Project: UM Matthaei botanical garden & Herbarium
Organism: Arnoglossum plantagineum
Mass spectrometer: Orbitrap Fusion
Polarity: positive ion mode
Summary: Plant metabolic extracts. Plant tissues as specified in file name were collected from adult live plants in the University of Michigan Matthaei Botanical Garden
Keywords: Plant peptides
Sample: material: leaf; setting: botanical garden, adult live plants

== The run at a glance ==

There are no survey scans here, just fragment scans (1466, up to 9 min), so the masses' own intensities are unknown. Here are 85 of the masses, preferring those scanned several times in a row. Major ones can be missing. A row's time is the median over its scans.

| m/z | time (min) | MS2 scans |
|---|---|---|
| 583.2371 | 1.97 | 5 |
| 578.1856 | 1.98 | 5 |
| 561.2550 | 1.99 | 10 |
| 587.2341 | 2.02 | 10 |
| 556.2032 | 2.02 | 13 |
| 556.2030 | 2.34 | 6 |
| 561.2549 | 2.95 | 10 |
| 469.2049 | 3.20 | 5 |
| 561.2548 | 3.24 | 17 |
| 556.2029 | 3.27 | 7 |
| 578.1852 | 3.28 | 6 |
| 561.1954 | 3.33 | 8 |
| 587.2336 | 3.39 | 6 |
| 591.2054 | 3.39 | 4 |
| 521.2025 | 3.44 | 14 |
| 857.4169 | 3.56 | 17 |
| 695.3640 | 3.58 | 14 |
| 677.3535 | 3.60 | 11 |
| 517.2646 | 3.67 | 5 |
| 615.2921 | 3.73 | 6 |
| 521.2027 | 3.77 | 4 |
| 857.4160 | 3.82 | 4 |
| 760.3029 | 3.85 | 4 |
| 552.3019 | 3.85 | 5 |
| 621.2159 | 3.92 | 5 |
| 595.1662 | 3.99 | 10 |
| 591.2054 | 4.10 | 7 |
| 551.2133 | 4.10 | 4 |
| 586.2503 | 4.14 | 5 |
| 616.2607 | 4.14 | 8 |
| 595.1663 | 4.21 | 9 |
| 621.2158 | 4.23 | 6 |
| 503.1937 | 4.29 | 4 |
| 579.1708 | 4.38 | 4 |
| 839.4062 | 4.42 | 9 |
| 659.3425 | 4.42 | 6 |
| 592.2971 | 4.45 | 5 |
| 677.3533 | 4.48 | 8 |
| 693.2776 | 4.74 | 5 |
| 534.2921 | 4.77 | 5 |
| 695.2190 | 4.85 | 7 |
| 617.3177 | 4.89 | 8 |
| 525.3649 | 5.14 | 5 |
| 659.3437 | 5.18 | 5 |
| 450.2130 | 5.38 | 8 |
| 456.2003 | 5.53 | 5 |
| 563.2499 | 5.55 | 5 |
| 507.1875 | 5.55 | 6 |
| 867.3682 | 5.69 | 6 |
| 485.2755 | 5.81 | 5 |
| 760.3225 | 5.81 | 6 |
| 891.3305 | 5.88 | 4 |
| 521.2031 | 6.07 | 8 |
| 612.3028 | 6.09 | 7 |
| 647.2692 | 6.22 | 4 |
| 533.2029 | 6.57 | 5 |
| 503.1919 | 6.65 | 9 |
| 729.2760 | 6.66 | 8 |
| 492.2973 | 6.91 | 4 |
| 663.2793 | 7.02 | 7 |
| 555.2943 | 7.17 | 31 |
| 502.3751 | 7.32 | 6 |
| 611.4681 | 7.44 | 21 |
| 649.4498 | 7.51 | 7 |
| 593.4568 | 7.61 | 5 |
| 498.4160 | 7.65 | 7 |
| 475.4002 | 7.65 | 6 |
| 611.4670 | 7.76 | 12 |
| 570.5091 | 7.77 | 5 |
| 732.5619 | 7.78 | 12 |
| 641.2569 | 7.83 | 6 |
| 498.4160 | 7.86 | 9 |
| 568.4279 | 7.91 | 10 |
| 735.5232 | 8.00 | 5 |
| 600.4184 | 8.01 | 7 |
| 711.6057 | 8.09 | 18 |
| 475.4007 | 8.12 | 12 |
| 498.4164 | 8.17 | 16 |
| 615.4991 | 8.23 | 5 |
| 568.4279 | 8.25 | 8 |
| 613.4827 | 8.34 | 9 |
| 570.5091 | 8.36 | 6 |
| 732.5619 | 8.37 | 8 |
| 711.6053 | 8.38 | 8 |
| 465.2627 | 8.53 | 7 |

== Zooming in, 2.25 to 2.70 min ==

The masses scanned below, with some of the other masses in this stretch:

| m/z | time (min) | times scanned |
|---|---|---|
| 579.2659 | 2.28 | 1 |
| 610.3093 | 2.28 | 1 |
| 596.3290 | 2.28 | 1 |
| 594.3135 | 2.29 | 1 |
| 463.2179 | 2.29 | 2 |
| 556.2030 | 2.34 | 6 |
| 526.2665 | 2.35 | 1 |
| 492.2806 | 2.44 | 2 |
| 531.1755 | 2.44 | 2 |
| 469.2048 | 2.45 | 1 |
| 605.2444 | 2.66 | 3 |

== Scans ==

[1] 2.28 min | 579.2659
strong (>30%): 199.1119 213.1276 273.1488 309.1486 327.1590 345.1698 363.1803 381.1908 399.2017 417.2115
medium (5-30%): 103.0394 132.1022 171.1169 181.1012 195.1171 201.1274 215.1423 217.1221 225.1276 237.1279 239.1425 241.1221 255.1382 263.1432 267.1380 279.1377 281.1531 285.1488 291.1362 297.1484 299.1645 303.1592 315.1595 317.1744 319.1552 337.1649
Likely formula C26H42O14 ([M+H]+, ion C26H43O14+).
Peak assignments:
417.2115 C20H33O9+
399.2017 C20H31O8+
381.1908 C20H29O7+
337.1649 C18H25O6+
317.1744 C19H25O4+
315.1595 C19H23O4+
309.1486 C20H21O3+
303.1592 C18H23O4+
299.1645 C19H23O3+
297.1484 C19H21O3+
285.1488 C18H21O3+
281.1531 C19H21O2+
279.1377 C19H19O2+
273.1488 C17H21O3+
267.1380 C18H19O2+
263.1432 C19H19O+
255.1382 C17H19O2+
241.1221 C16H17O2+
239.1425 C17H19O+
237.1279 C17H17O+
225.1276 C16H17O+
217.1221 C14H17O2+
215.1423 C15H19O+
213.1276 C15H17O+
201.1274 C14H17O+
199.1119 C14H15O+
195.1171 C15H15+
181.1012 C14H13+
171.1169 C13H15+
103.0394 C4H7O3+

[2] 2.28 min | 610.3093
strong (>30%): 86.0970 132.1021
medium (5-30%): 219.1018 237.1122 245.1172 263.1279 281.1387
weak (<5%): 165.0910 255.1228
Small ions: 132.1021 C6H14NO2+, 86.0970 C5H12N+. Often a marker: 86.0970 (leucine or isoleucine immonium); isomers are possible. Candidate ion formulas, none certain: C27H48NO14+, score 0.41. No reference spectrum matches.

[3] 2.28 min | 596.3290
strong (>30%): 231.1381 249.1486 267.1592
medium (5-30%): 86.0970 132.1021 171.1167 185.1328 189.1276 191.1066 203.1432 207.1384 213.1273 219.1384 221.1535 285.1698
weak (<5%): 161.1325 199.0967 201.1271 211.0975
Candidate ion formulas, none certain: C27H50NO13+, score 0.59. Assuming C27H50NO13+: assigned ions: 285.1698 C15H25O5+, 267.1592 C15H23O4+, 249.1486 C15H21O3+, 231.1381 C15H19O2+, 221.1535 C14H21O2+, 219.1384 C14H19O2+, 213.1273 C15H17O+, 211.0975 C11H15O4+, 207.1384 C13H19O2+, 203.1432 C14H19O+, 201.1271 C14H17O+, 191.1066 C12H15O2+, 189.1276 C13H17O+, 185.1328 C14H17+, 171.1167 C13H15+. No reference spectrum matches.

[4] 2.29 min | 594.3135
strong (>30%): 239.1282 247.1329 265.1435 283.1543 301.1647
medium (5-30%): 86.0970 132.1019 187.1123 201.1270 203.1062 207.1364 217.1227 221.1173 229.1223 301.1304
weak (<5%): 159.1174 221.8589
Small ions: 86.0970 C5H12N+. Candidate ion formulas, none certain: C27H48NO13+, score 0.50. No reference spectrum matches.

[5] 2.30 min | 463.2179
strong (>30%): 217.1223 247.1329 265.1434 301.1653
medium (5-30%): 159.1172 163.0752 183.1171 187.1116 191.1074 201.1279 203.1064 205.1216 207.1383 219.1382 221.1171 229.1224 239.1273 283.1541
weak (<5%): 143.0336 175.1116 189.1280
Likely formula C21H34O11 ([M+H]+, ion C21H35O11+).
Peak assignments:
301.1653 C15H25O6+
283.1541 C15H23O5+
265.1434 C15H21O4+
247.1329 C15H19O3+
239.1273 C13H19O4+
229.1224 C15H17O2+
221.1171 C13H17O3+
219.1382 C14H19O2+
217.1223 C14H17O2+
207.1383 C13H19O2+
205.1216 C13H17O2+
203.1064 C13H15O2+
201.1279 C14H17O+
191.1074 C12H15O2+
187.1116 C13H15O+
183.1171 C14H15+
175.1116 C12H15O+
163.0752 C10H11O2+
159.1172 C12H15+
143.0336 C6H7O4+

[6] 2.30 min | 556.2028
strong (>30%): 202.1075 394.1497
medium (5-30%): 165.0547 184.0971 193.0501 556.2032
Ion formula probably C25H34NO13+.
Peak assignments:
556.2032 C25H34NO13+ precursor
394.1497 C19H24NO8+
202.1075 C9H16NO4+
193.0501 C10H9O4+
184.0971 C9H14NO3+
165.0547 C9H9O3+

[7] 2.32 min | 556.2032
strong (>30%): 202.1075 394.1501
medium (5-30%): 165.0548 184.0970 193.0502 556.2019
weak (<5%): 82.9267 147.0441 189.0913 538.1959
Likely formula C25H33NO13 ([M+H]+, ion C25H34NO13+).
Peak assignments:
556.2019 C25H34NO13+ precursor
394.1501 C19H24NO8+
202.1075 C9H16NO4+
193.0502 C10H9O4+
184.0970 C9H14NO3+
165.0548 C9H9O3+
147.0441 C9H7O2+

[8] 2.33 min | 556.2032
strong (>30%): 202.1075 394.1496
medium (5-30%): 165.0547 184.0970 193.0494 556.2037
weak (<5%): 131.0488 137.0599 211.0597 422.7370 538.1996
Likely formula C25H33NO13 ([M+H]+, ion C25H34NO13+).
Peak assignments:
556.2037 C25H34NO13+ precursor
394.1496 C19H24NO8+
202.1075 C9H16NO4+
193.0494 C10H9O4+
184.0970 C9H14NO3+
165.0547 C9H9O3+
137.0599 C8H9O2+

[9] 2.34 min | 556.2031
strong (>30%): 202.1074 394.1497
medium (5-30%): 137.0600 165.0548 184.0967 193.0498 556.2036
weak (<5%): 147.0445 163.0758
Ion formula probably C25H34NO13+.
Peak assignments:
556.2036 C25H34NO13+ precursor
394.1497 C19H24NO8+
202.1074 C9H16NO4+
193.0498 C10H9O4+
184.0967 C9H14NO3+
165.0548 C9H9O3+
137.0600 C8H9O2+

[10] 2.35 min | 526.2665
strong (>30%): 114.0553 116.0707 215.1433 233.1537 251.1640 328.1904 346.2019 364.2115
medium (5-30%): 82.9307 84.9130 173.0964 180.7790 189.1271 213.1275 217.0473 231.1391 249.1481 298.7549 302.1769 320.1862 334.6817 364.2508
Neutral losses: C6H12O6 to 346.2019. Small ions: 116.0707 C5H10NO2+, 114.0553 C5H8NO2+. Candidate ion formulas, none certain: C26H40NO10+, score 0.21. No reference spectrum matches.

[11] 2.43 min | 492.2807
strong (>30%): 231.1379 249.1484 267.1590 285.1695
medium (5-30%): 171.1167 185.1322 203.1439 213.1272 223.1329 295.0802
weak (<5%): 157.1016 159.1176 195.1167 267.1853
Ion formula probably C23H42NO10+.
Peak assignments:
285.1695 C15H25O5+
267.1590 C15H23O4+
249.1484 C15H21O3+
231.1379 C15H19O2+
223.1329 C13H19O3+
213.1272 C15H17O+
203.1439 C14H19O+
185.1322 C14H17+
171.1167 C13H15+

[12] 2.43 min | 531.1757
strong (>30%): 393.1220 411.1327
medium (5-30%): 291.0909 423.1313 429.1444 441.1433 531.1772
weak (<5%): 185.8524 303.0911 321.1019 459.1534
Candidate ion formulas, none certain: C29H27N2O8+, score 0.12. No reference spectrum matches.

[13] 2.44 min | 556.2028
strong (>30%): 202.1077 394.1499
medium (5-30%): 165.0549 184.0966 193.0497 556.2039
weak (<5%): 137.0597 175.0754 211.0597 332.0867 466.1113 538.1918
Likely formula C25H33NO13 ([M+H]+, ion C25H34NO13+).
Peak assignments:
556.2039 C25H34NO13+ precursor
538.1918 C25H32NO12+ (loss of H2O)
394.1499 C19H24NO8+
202.1077 C9H16NO4+
193.0497 C10H9O4+
184.0966 C9H14NO3+
165.0549 C9H9O3+
137.0597 C8H9O2+

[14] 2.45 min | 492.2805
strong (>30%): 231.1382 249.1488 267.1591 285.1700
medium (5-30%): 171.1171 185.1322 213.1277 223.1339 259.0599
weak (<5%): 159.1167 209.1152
Ion formula probably C23H42NO10+.
Peak assignments:
285.1700 C15H25O5+
267.1591 C15H23O4+
259.0599 C14H11O5+
249.1488 C15H21O3+
231.1382 C15H19O2+
223.1339 C13H19O3+
213.1277 C15H17O+
185.1322 C14H17+
171.1171 C13H15+

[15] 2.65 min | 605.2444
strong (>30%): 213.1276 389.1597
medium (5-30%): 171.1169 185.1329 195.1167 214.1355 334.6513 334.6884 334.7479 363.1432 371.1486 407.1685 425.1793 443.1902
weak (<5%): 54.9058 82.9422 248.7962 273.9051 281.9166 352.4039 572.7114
Neutral losses: C6H10O5 to 443.1902, C6H12O6 to 425.1793. Small ions: 171.1169 C13H15+. Formula: undetermined. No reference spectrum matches.

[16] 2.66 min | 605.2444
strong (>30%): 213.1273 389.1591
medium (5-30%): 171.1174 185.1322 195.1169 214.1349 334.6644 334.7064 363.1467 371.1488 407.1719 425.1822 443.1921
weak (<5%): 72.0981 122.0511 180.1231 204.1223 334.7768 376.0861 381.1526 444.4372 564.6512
Neutral losses: C6H10O5 to 443.1921, C6H12O6 to 425.1822. Small ions: 171.1174 C13H15+. Formula: undetermined. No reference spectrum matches.

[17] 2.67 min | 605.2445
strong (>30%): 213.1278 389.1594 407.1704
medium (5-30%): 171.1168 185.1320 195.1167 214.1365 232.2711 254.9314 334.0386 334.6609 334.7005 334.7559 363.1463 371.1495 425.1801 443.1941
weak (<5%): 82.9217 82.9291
Neutral losses: C6H10O5 to 443.1941, C6H12O6 to 425.1801. Small ions: 171.1168 C13H15+. Formula: undetermined. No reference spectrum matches.

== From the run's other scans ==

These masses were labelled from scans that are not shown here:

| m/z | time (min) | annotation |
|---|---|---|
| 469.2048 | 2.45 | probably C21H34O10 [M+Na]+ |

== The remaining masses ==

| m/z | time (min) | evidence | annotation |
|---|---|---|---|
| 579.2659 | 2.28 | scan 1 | probably C26H42O14 [M+H]+ |
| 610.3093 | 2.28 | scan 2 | no label |
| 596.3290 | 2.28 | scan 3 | no label |
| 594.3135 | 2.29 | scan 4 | no label |
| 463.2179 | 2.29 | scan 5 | probably C21H34O11 [M+H]+ |
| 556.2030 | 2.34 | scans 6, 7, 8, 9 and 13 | probably C25H33NO13 [M+H]+ |
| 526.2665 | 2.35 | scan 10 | no label |
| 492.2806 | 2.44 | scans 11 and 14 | tentatively C23H42NO10+ |
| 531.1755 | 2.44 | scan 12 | no label |
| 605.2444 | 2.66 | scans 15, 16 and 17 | no label |